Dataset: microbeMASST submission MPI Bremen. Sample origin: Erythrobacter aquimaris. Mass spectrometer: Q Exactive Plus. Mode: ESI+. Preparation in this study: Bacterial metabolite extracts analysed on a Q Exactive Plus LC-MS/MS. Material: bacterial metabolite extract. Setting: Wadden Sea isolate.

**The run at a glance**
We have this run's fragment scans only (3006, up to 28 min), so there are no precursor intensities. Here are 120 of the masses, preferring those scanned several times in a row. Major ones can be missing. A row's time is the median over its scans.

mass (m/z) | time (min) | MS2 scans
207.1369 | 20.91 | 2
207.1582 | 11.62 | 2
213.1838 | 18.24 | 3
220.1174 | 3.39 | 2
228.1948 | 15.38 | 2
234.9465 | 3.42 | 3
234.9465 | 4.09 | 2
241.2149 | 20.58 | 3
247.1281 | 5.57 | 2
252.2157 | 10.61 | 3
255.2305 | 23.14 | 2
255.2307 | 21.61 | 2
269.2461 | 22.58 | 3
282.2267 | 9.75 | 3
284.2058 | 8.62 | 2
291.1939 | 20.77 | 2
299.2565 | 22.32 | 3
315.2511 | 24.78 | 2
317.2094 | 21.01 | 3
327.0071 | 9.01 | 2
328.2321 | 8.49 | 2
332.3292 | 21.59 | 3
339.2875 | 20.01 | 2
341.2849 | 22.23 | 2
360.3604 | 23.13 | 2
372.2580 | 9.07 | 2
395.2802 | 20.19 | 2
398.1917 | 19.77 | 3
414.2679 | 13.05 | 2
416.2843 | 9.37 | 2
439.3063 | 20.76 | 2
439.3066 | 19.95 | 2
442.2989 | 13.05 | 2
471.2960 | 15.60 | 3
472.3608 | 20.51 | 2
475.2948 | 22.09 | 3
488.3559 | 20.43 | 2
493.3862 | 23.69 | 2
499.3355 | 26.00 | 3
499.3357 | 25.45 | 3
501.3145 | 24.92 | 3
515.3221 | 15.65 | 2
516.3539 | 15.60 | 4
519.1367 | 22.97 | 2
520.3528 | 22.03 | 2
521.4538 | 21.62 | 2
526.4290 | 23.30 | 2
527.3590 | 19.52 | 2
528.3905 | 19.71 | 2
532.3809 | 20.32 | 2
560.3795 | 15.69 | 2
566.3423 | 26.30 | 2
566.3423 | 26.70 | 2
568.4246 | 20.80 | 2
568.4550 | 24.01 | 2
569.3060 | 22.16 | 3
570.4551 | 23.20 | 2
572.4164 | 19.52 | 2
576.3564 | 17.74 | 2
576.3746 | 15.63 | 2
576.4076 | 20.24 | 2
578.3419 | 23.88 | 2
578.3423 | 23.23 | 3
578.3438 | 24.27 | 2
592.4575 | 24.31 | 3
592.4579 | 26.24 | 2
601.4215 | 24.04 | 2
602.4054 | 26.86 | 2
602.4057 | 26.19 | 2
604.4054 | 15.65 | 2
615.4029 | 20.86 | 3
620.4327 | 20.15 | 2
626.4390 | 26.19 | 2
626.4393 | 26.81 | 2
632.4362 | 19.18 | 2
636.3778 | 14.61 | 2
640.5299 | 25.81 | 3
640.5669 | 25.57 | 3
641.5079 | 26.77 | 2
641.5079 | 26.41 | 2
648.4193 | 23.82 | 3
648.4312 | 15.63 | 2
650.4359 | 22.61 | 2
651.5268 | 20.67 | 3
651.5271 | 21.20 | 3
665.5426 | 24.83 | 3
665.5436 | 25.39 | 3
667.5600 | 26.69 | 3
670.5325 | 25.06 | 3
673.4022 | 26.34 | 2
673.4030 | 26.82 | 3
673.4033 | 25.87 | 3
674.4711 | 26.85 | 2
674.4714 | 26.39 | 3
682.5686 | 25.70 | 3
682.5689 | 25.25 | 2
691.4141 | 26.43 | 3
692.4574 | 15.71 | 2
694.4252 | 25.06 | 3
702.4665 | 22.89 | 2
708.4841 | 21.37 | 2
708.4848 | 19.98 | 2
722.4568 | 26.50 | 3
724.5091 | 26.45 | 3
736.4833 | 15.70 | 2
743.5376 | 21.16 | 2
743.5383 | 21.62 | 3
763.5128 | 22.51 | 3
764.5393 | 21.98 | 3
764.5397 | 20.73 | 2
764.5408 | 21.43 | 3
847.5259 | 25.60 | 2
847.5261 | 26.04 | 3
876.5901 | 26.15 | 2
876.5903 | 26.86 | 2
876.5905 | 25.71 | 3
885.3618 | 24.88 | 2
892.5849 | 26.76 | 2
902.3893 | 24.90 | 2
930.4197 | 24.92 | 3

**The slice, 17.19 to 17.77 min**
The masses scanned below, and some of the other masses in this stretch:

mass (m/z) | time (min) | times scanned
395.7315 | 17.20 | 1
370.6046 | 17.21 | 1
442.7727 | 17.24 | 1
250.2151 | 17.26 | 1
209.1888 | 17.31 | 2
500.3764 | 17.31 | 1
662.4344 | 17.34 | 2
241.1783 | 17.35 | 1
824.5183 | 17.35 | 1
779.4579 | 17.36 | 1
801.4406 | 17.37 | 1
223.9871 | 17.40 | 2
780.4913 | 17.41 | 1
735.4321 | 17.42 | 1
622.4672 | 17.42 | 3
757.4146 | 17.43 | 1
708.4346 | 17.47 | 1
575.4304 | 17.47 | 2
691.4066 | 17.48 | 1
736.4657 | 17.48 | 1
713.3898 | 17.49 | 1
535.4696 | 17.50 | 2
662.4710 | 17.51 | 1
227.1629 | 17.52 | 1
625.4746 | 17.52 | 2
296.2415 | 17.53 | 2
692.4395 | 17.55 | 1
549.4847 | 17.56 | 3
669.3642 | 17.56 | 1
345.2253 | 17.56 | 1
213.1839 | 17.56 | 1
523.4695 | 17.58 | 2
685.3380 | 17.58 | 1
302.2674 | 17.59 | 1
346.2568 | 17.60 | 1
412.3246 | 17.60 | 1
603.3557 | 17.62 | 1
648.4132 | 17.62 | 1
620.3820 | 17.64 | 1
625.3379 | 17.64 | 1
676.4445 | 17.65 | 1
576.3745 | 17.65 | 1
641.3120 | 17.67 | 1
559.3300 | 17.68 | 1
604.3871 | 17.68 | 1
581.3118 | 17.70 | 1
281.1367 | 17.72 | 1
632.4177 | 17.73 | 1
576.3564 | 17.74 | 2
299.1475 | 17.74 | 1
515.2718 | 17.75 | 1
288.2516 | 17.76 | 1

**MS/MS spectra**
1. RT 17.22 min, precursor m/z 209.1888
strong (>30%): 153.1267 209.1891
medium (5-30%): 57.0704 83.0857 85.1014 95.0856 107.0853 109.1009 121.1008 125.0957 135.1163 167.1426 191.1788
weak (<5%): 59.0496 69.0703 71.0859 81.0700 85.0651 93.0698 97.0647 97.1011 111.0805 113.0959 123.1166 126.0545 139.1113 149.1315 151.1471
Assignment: Composition C14H25O+; not identified further. (p = 1.00).
Peak formulas, by exact mass: 57.0704 = C4H9+ | 59.0496 = C3H7O+ | 69.0703 = C5H9+ | 71.0859 = C5H11+ | 81.0700 = C6H9+ | 83.0857 = C6H11+ | 85.0651 = C5H9O+ | 85.1014 = C6H13+ | 93.0698 = C7H9+ | 95.0856 = C7H11+ | 97.0647 = C6H9O+ | 97.1011 = C7H13+ | 107.0853 = C8H11+ | 109.1009 = C8H13+ | 111.0805 = C7H11O+ (C7H14 lost) | 113.0959 = C7H13O+ (C7H12 lost) | 121.1008 = C9H13+ (C5H12O lost) | 123.1166 = C9H15+ (C5H10O lost) | 125.0957 = C8H13O+ (C6H12 lost) | 135.1163 = C10H15+ (C4H10O lost) | 139.1113 = C9H15O+ (C5H10 lost) | 149.1315 = C11H17+ (C3H8O lost) | 151.1471 = C11H19+ (C3H6O lost) | 153.1267 = C10H17O+ (C4H8 lost) | 167.1426 = C11H19O+ (C3H6 lost) | 191.1788 = C14H23+ (H2O lost) | 209.1891 = C14H25O+ (precursor)

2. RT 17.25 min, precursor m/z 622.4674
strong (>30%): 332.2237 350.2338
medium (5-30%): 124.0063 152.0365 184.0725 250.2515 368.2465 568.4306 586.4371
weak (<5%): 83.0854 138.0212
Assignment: Tentative composition C33H68NO7S+. This ion alone may not settle the call. (p = 0.73).
Peak formulas, by exact mass: 83.0854 = C6H11+ | 124.0063 = C2H6NO3S+ | 138.0212 = C3H8NO3S+ | 152.0365 = C4H10NO3S+ | 250.2515 = C17H32N+ | 332.2237 = C17H34NO3S+ | 350.2338 = C17H36NO4S+ | 368.2465 = C17H38NO5S+

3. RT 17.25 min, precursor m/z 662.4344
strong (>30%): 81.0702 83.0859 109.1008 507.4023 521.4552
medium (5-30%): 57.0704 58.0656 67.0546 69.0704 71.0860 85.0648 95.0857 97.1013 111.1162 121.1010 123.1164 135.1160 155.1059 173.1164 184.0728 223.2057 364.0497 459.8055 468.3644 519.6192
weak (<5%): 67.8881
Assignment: Ion C34H65NO9P+, likely [M+H]+ of C34H64NO9P; structure open. (p = 0.90).
Peak formulas, by exact mass: 57.0704 = C4H9+ | 58.0656 = C3H8N+ | 67.0546 = C5H7+ | 69.0704 = C5H9+ | 71.0860 = C5H11+ | 81.0702 = C6H9+ | 83.0859 = C6H11+ | 85.0648 = C5H9O+ | 95.0857 = C7H11+ | 97.1013 = C7H13+ | 109.1008 = C8H13+ | 111.1162 = C8H15+ | 121.1010 = C9H13+ | 123.1164 = C9H15+ | 135.1160 = C10H15+ | 155.1059 = C9H15O2+ | 173.1164 = C9H17O3+ | 184.0728 = C5H15NO4P+ | 223.2057 = C15H27O+ | 507.4023 = C31H55O5+ | 521.4552 = C33H61O4+

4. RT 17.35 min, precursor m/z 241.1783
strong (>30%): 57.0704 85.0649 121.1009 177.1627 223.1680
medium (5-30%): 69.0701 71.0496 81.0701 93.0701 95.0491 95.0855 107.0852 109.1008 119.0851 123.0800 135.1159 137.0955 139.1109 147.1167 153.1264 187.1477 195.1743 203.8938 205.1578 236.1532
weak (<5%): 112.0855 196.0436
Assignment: Ion C14H25O3+, likely [M+H]+ of C14H24O3; structure open. (p = 0.86).
Peak formulas, by exact mass: 57.0704 = C4H9+ | 69.0701 = C5H9+ | 71.0496 = C4H7O+ | 81.0701 = C6H9+ | 85.0649 = C5H9O+ | 93.0701 = C7H9+ | 95.0491 = C6H7O+ | 95.0855 = C7H11+ | 107.0852 = C8H11+ | 109.1008 = C8H13+ | 119.0851 = C9H11+ | 121.1009 = C9H13+ | 123.0800 = C8H11O+ | 135.1159 = C10H15+ | 137.0955 = C9H13O+ | 139.1109 = C9H15O+ | 147.1167 = C11H15+ | 153.1264 = C10H17O+ (C4H8O2 lost) | 177.1627 = C13H21+ (CH2O2 + H2O lost) | 187.1477 = C14H19+ (3 H2O lost) | 195.1743 = C13H23O+ (CH2O2 lost) | 205.1578 = C14H21O+ (2 H2O lost) | 223.1680 = C14H23O2+ (H2O lost)

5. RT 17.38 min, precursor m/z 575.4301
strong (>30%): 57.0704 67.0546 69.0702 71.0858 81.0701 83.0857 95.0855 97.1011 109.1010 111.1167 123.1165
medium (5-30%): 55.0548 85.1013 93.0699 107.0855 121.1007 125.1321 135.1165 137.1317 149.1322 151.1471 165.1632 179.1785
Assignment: Tentative composition C32H63O6S+. This ion alone may not settle the call. (p = 0.78).
Peak formulas, by exact mass: 55.0548 = C4H7+ | 57.0704 = C4H9+ | 67.0546 = C5H7+ | 69.0702 = C5H9+ | 71.0858 = C5H11+ | 81.0701 = C6H9+ | 83.0857 = C6H11+ | 85.1013 = C6H13+ | 93.0699 = C7H9+ | 95.0855 = C7H11+ | 97.1011 = C7H13+ | 107.0855 = C8H11+ | 109.1010 = C8H13+ | 111.1167 = C8H15+ | 121.1007 = C9H13+ | 123.1165 = C9H15+ | 125.1321 = C9H17+ | 135.1165 = C10H15+ | 137.1317 = C10H17+ | 149.1322 = C11H17+ | 151.1471 = C11H19+ | 165.1632 = C12H21+ | 179.1785 = C13H23+

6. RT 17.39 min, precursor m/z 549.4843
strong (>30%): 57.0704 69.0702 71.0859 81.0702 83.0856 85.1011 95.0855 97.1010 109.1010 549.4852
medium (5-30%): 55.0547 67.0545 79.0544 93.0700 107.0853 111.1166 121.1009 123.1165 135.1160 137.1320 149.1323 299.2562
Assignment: Composition C35H65O4+; not identified further. (p = 0.99). Likely class: Glycerolipids.
Peak formulas, by exact mass: 55.0547 = C4H7+ | 57.0704 = C4H9+ | 67.0545 = C5H7+ | 69.0702 = C5H9+ | 71.0859 = C5H11+ | 79.0544 = C6H7+ | 81.0702 = C6H9+ | 83.0856 = C6H11+ | 85.1011 = C6H13+ | 93.0700 = C7H9+ | 95.0855 = C7H11+ | 97.1010 = C7H13+ | 107.0853 = C8H11+ | 109.1010 = C8H13+ | 111.1166 = C8H15+ | 121.1009 = C9H13+ | 123.1165 = C9H15+ | 135.1160 = C10H15+ | 137.1320 = C10H17+ | 149.1323 = C11H17+ | 299.2562 = C18H35O3+ | 549.4852 = C35H65O4+ (precursor)

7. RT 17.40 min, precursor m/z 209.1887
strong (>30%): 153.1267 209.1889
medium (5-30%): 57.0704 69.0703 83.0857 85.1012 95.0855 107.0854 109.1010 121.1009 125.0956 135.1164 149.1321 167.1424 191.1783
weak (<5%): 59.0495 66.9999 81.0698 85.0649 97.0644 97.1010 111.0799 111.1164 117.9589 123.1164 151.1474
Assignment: Composition C14H25O+; not identified further. (p = 1.00).
Peak formulas, by exact mass: 57.0704 = C4H9+ | 59.0495 = C3H7O+ | 69.0703 = C5H9+ | 81.0698 = C6H9+ | 83.0857 = C6H11+ | 85.0649 = C5H9O+ | 85.1012 = C6H13+ | 95.0855 = C7H11+ | 97.0644 = C6H9O+ | 97.1010 = C7H13+ | 107.0854 = C8H11+ | 109.1010 = C8H13+ | 111.0799 = C7H11O+ (C7H14 lost) | 111.1164 = C8H15+ (C6H10O lost) | 121.1009 = C9H13+ (C5H12O lost) | 123.1164 = C9H15+ (C5H10O lost) | 125.0956 = C8H13O+ (C6H12 lost) | 135.1164 = C10H15+ (C4H10O lost) | 149.1321 = C11H17+ (C3H8O lost) | 151.1474 = C11H19+ (C3H6O lost) | 153.1267 = C10H17O+ (C4H8 lost) | 167.1424 = C11H19O+ (C3H6 lost) | 191.1783 = C14H23+ (H2O lost) | 209.1889 = C14H25O+ (precursor)

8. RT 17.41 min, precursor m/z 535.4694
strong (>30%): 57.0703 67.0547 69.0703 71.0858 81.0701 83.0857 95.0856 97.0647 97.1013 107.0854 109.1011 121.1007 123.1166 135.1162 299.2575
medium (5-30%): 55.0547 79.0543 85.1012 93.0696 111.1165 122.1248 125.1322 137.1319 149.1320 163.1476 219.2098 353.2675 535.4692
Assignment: Composition C34H63O4+; not identified further. (p = 0.99).
Peak formulas, by exact mass: 55.0547 = C4H7+ | 57.0703 = C4H9+ | 67.0547 = C5H7+ | 69.0703 = C5H9+ | 71.0858 = C5H11+ | 79.0543 = C6H7+ | 81.0701 = C6H9+ | 83.0857 = C6H11+ | 85.1012 = C6H13+ | 93.0696 = C7H9+ | 95.0856 = C7H11+ | 97.0647 = C6H9O+ | 97.1013 = C7H13+ | 107.0854 = C8H11+ | 109.1011 = C8H13+ | 111.1165 = C8H15+ | 121.1007 = C9H13+ | 123.1166 = C9H15+ | 125.1322 = C9H17+ | 135.1162 = C10H15+ | 137.1319 = C10H17+ | 149.1320 = C11H17+ | 163.1476 = C12H19+ | 219.2098 = C16H27+ | 299.2575 = C18H35O3+ | 353.2675 = C21H37O4+ | 535.4692 = C34H63O4+ (precursor)

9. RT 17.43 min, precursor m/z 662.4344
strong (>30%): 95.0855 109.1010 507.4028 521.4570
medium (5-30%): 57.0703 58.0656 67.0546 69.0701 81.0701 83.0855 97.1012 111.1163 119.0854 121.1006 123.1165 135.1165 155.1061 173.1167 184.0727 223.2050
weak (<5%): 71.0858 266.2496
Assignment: Ion C34H65NO9P+, likely [M+H]+ of C34H64NO9P; structure open. (p = 0.91). Likely class: Glycerophospholipids.
Peak formulas, by exact mass: 57.0703 = C4H9+ | 58.0656 = C3H8N+ | 67.0546 = C5H7+ | 69.0701 = C5H9+ | 71.0858 = C5H11+ | 81.0701 = C6H9+ | 83.0855 = C6H11+ | 95.0855 = C7H11+ | 97.1012 = C7H13+ | 109.1010 = C8H13+ | 111.1163 = C8H15+ | 119.0854 = C9H11+ | 121.1006 = C9H13+ | 123.1165 = C9H15+ | 135.1165 = C10H15+ | 155.1061 = C9H15O2+ | 173.1167 = C9H17O3+ | 184.0727 = C5H15NO4P+ | 223.2050 = C15H27O+ | 507.4028 = C31H55O5+ | 521.4570 = C33H61O4+

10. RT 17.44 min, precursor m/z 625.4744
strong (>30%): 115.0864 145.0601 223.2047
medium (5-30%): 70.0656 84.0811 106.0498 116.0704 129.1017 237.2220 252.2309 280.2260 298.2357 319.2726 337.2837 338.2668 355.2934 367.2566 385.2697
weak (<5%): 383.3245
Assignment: Ion C35H65N2O7+, likely [M+H]+ of C35H64N2O7; structure open. (p = 0.99).
Peak formulas, by exact mass: 70.0656 = C4H8N+ | 84.0811 = C5H10N+ | 106.0498 = C3H8NO3+ | 115.0864 = C5H11N2O+ | 116.0704 = C5H10NO2+ | 129.1017 = C6H13N2O+ | 145.0601 = C5H9N2O3+ | 223.2047 = C15H27O+ | 252.2309 = C16H30NO+ | 280.2260 = C17H30NO2+ | 319.2726 = C20H35N2O+ | 337.2837 = C20H37N2O2+ | 338.2668 = C20H36NO3+ | 355.2934 = C20H39N2O3+ | 383.3245 = C22H43N2O3+ | 385.2697 = C20H37N2O5+
Chance of each structure for C35H64N2O7 [M+H]+: CCCCCC=CCCCCCCCC(=O)OC(CCCCCCC)CCCCCCC(=O)NCC(=O)NC(CO)C(=O)O, p=0.18 | CC(C)CCCCCCCC=CCCC(=O)OC(CCCCCCCCCC(C)C)CC(=O)NCC(=O)NC(CO)C(=O)O (in silico), p=0.09 | other, p=0.73

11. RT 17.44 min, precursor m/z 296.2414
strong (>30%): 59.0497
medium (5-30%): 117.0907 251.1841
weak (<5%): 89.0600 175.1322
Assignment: Ion C14H34NO5+, likely [M+NH4]+ of C14H30O5; structure open. (p = 0.71).
Peak formulas, by exact mass: 59.0497 = C3H7O+ | 89.0600 = C4H9O2+ | 117.0907 = C6H13O2+ | 251.1841 = C12H27O5+ (C2H7N lost)
Chance of each structure for C14H30O5 [M+NH4]+: CCOCC(C)OCC(C)OCC(C)OCC(C)O, p=0.27 | 2-[2-[2-(2-ethoxypropoxy)propoxy]propoxy]propan-1-ol, CCOC(C)COC(C)COC(C)COC(C)CO, p=0.08 | CCOCCCOCCCOCCCOCCCO (in silico), p=0.03 | other, p=0.62

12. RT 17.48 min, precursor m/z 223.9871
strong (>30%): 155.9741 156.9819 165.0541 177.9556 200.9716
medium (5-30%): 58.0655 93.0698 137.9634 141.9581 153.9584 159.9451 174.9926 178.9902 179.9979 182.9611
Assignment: Likely inorganic or metal-containing ion. (p = 0.80)

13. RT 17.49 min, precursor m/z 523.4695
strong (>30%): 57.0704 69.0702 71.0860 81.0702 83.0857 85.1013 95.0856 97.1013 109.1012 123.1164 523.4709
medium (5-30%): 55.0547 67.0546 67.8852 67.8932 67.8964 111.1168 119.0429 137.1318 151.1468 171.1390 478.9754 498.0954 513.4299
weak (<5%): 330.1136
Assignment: Ion C33H63O4+, likely [M+H-H2O]+ of C33H64O5; structure open. (p = 0.94).
Peak formulas, by exact mass: 55.0547 = C4H7+ | 57.0704 = C4H9+ | 67.0546 = C5H7+ | 69.0702 = C5H9+ | 71.0860 = C5H11+ | 81.0702 = C6H9+ | 83.0857 = C6H11+ | 85.1013 = C6H13+ | 95.0856 = C7H11+ | 97.1013 = C7H13+ | 109.1012 = C8H13+ | 111.1168 = C8H15+ | 123.1164 = C9H15+ | 137.1318 = C10H17+ | 523.4709 = C33H63O4+ (precursor)

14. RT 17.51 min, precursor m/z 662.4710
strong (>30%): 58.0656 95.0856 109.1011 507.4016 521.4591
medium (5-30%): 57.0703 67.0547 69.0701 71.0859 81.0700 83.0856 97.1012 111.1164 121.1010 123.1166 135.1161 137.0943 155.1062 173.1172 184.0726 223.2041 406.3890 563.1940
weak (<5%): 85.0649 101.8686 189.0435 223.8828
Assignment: Composition C35H69NO8P+; not identified further. (p = 0.90).
Peak formulas, by exact mass: 57.0703 = C4H9+ | 58.0656 = C3H8N+ | 67.0547 = C5H7+ | 69.0701 = C5H9+ | 71.0859 = C5H11+ | 81.0700 = C6H9+ | 83.0856 = C6H11+ | 85.0649 = C5H9O+ | 95.0856 = C7H11+ | 97.1012 = C7H13+ | 109.1011 = C8H13+ | 111.1164 = C8H15+ | 121.1010 = C9H13+ | 123.1166 = C9H15+ | 135.1161 = C10H15+ | 155.1062 = C9H15O2+ | 173.1172 = C9H17O3+ | 184.0726 = C5H15NO4P+ | 507.4016 = C31H55O5+

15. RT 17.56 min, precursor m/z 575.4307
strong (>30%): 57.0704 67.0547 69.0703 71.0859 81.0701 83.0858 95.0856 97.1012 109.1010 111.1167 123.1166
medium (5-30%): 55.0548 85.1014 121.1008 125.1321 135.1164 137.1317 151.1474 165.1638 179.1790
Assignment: Tentative composition C32H63O6S+. This ion alone may not settle the call. (p = 0.84).
Peak formulas, by exact mass: 55.0548 = C4H7+ | 57.0704 = C4H9+ | 67.0547 = C5H7+ | 69.0703 = C5H9+ | 71.0859 = C5H11+ | 81.0701 = C6H9+ | 83.0858 = C6H11+ | 85.1014 = C6H13+ | 95.0856 = C7H11+ | 97.1012 = C7H13+ | 109.1010 = C8H13+ | 111.1167 = C8H15+ | 121.1008 = C9H13+ | 123.1166 = C9H15+ | 125.1321 = C9H17+ | 135.1164 = C10H15+ | 137.1317 = C10H17+ | 151.1474 = C11H19+ | 165.1638 = C12H21+ | 179.1790 = C13H23+

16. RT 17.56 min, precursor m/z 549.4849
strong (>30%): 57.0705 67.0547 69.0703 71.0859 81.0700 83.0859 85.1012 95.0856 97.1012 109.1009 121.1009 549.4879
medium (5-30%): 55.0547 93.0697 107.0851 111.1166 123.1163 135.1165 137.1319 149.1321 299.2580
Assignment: Composition C35H65O4+; not identified further. (p = 1.00). Likely class: Glycerolipids.
Peak formulas, by exact mass: 55.0547 = C4H7+ | 57.0705 = C4H9+ | 67.0547 = C5H7+ | 69.0703 = C5H9+ | 71.0859 = C5H11+ | 81.0700 = C6H9+ | 83.0859 = C6H11+ | 85.1012 = C6H13+ | 93.0697 = C7H9+ | 95.0856 = C7H11+ | 97.1012 = C7H13+ | 107.0851 = C8H11+ | 109.1009 = C8H13+ | 111.1166 = C8H15+ | 121.1009 = C9H13+ | 123.1163 = C9H15+ | 135.1165 = C10H15+ | 137.1319 = C10H17+ | 149.1321 = C11H17+ | 299.2580 = C18H35O3+ | 549.4879 = C35H65O4+ (precursor)

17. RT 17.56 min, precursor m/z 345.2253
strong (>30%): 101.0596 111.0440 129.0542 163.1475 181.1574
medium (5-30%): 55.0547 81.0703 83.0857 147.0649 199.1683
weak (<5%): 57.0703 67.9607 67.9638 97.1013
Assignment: Ion C18H33O6+, likely [M+H]+ of C18H32O6; structure open. (p = 0.96).
Peak formulas, by exact mass: 55.0547 = C4H7+ | 57.0703 = C4H9+ | 81.0703 = C6H9+ | 83.0857 = C6H11+ | 97.1013 = C7H13+ | 101.0596 = C5H9O2+ | 111.0440 = C6H7O2+ | 129.0542 = C6H9O3+ | 147.0649 = C6H11O4+ | 163.1475 = C12H19+ | 181.1574 = C12H21O+ | 199.1683 = C12H23O2+
Chance of each structure for C18H32O6 [M+H]+: O=C(O)CCCCCCCCCCCOC(=O)CCCCC(=O)O (in silico), p=0.12 | other, p=0.88

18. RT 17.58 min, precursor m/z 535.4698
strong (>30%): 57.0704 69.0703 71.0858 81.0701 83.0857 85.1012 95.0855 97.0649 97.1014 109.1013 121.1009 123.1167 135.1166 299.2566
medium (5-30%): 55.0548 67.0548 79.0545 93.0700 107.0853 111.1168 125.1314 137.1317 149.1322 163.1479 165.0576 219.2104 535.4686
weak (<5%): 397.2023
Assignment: Composition C34H63O4+; not identified further. (p = 1.00).
Peak formulas, by exact mass: 55.0548 = C4H7+ | 57.0704 = C4H9+ | 67.0548 = C5H7+ | 69.0703 = C5H9+ | 71.0858 = C5H11+ | 79.0545 = C6H7+ | 81.0701 = C6H9+ | 83.0857 = C6H11+ | 85.1012 = C6H13+ | 93.0700 = C7H9+ | 95.0855 = C7H11+ | 97.0649 = C6H9O+ | 97.1014 = C7H13+ | 107.0853 = C8H11+ | 109.1013 = C8H13+ | 111.1168 = C8H15+ | 121.1009 = C9H13+ | 123.1167 = C9H15+ | 125.1314 = C9H17+ | 135.1166 = C10H15+ | 137.1317 = C10H17+ | 149.1322 = C11H17+ | 163.1479 = C12H19+ | 219.2104 = C16H27+ | 299.2566 = C18H35O3+ | 535.4686 = C34H63O4+ (precursor)

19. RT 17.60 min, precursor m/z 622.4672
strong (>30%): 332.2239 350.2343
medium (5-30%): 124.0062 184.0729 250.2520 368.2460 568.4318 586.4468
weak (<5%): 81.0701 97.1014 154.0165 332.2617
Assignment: Tentative composition C33H68NO7S+. This ion alone may not settle the call. (p = 0.56).
Peak formulas, by exact mass: 81.0701 = C6H9+ | 97.1014 = C7H13+ | 124.0062 = C2H6NO3S+ | 154.0165 = C3H8NO4S+ | 250.2520 = C17H32N+ | 332.2239 = C17H34NO3S+ | 332.2617 = C18H38NO2S+ | 350.2343 = C17H36NO4S+ | 368.2460 = C17H38NO5S+ | 586.4468 = C33H64NO5S+ (2 H2O lost)

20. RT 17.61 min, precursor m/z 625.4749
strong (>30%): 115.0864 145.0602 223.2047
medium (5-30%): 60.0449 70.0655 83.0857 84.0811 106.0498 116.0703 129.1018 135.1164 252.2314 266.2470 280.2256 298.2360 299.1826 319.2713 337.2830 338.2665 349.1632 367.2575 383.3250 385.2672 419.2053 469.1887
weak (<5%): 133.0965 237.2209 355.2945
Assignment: Ion C35H65N2O7+, likely [M+H]+ of C35H64N2O7; structure open. (p = 0.98). Likely class: Carboxylic acids and derivatives.
Peak formulas, by exact mass: 60.0449 = C2H6NO+ | 70.0655 = C4H8N+ | 83.0857 = C6H11+ | 84.0811 = C5H10N+ | 106.0498 = C3H8NO3+ | 115.0864 = C5H11N2O+ | 116.0703 = C5H10NO2+ | 129.1018 = C6H13N2O+ | 133.0965 = C5H13N2O2+ | 135.1164 = C10H15+ | 145.0602 = C5H9N2O3+ | 223.2047 = C15H27O+ | 237.2209 = C16H29O+ | 252.2314 = C16H30NO+ | 266.2470 = C17H32NO+ | 280.2256 = C17H30NO2+ | 298.2360 = C17H32NO3+ | 337.2830 = C20H37N2O2+ | 355.2945 = C20H39N2O3+ | 367.2575 = C20H35N2O4+ | 383.3250 = C22H43N2O3+ | 385.2672 = C20H37N2O5+
Chance of each structure for C35H64N2O7 [M+H]+: CCCCCC=CCCCCCCCC(=O)OC(CCCCCCC)CCCCCCC(=O)NCC(=O)NC(CO)C(=O)O, p=0.18 | CC(C)CCCCCCCC=CCCC(=O)OC(CCCCCCCCCC(C)C)CC(=O)NCC(=O)NC(CO)C(=O)O (in silico), p=0.09 | other, p=0.73

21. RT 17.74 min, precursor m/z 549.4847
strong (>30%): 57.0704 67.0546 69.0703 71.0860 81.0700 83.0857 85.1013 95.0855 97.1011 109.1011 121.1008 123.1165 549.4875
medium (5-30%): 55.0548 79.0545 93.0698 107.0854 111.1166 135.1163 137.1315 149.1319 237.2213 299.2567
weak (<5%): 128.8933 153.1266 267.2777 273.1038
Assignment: Composition C35H65O4+; not identified further. (p = 1.00).
Peak formulas, by exact mass: 55.0548 = C4H7+ | 57.0704 = C4H9+ | 67.0546 = C5H7+ | 69.0703 = C5H9+ | 71.0860 = C5H11+ | 79.0545 = C6H7+ | 81.0700 = C6H9+ | 83.0857 = C6H11+ | 85.1013 = C6H13+ | 93.0698 = C7H9+ | 95.0855 = C7H11+ | 97.1011 = C7H13+ | 107.0854 = C8H11+ | 109.1011 = C8H13+ | 111.1166 = C8H15+ | 121.1008 = C9H13+ | 123.1165 = C9H15+ | 135.1163 = C10H15+ | 137.1315 = C10H17+ | 149.1319 = C11H17+ | 153.1266 = C10H17O+ | 237.2213 = C16H29O+ | 299.2567 = C18H35O3+ | 549.4875 = C35H65O4+ (precursor)

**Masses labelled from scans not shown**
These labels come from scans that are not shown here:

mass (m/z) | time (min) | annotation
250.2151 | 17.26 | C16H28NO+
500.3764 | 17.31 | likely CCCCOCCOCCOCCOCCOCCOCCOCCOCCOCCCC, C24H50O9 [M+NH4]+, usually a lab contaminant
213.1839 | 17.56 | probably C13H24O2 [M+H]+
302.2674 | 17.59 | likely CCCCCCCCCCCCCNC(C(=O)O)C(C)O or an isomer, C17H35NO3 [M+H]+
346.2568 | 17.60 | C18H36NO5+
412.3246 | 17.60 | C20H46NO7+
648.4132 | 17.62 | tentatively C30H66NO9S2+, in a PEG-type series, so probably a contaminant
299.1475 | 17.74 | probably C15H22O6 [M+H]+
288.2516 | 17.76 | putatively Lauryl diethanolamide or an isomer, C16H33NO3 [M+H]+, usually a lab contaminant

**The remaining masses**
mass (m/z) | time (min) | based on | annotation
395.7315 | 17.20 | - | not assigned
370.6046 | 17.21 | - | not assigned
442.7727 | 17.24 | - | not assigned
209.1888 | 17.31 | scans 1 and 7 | C14H25O+
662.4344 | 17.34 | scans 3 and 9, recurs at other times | probably C34H64NO9P [M+H]+ (perhaps background, or a peak's tail)
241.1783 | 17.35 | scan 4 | probably C14H24O3 [M+H]+
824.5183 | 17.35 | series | likely an ethoxylated polymer, in a series 44.026 Da apart in neutral mass
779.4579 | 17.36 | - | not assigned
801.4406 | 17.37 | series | likely an ethoxylated polymer, in a series 44.026 Da apart in neutral mass
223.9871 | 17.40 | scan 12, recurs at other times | probably an inorganic or metal-containing ion (perhaps background, or a peak's tail)
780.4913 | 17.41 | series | likely an ethoxylated polymer, in a series 44.026 Da apart in neutral mass
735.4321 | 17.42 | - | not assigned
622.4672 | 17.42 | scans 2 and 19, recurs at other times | tentatively C33H68NO7S+ (perhaps background, or a peak's tail)
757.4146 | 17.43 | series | likely an ethoxylated polymer, in a series 44.026 Da apart in neutral mass
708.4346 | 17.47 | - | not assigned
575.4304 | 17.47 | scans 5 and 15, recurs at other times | tentatively C32H63O6S+ (perhaps background, or a peak's tail)
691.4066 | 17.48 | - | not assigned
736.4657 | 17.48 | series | likely an ethoxylated polymer, in a series 44.026 Da apart in neutral mass
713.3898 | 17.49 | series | likely an ethoxylated polymer, in a series 44.026 Da apart in neutral mass
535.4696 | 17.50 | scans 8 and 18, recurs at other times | C34H63O4+ (perhaps background, or a peak's tail)
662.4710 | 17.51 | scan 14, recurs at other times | C35H69NO8P+ (perhaps background, or a peak's tail)
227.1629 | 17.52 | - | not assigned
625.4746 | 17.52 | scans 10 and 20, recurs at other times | probably C35H64N2O7 [M+H]+ (perhaps background, or a peak's tail)
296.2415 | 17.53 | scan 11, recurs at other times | probably C14H30O5 [M+NH4]+ (perhaps background, or a peak's tail)
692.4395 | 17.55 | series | likely an ethoxylated polymer, in a series 44.026 Da apart in neutral mass
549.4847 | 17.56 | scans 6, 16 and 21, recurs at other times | C35H65O4+ (perhaps background, or a peak's tail)
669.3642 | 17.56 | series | likely an ethoxylated polymer, in a series 44.026 Da apart in neutral mass
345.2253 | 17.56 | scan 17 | probably C18H32O6 [M+H]+
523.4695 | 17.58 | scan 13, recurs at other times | probably C33H64O5 [M+H-H2O]+ (perhaps background, or a peak's tail)
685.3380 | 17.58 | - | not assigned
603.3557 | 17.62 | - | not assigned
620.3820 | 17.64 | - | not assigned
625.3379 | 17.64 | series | likely an ethoxylated polymer, in a series 44.026 Da apart in neutral mass
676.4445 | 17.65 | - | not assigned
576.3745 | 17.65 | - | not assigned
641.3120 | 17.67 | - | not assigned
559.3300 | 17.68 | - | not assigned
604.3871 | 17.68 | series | likely an ethoxylated polymer, in a series 44.026 Da apart in neutral mass
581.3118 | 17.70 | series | likely an ethoxylated polymer, in a series 44.026 Da apart in neutral mass
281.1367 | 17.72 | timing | probably [M+H-H2O]+ of the molecule that gives 299.1475 (C15H22O6)
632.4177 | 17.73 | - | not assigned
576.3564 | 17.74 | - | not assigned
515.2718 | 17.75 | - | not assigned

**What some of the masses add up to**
- At 17.74 min, 2 masses probably come from one molecule, C15H22O6: 299.1475 [M+H]+ and 281.1367 [M+H-H2O]+.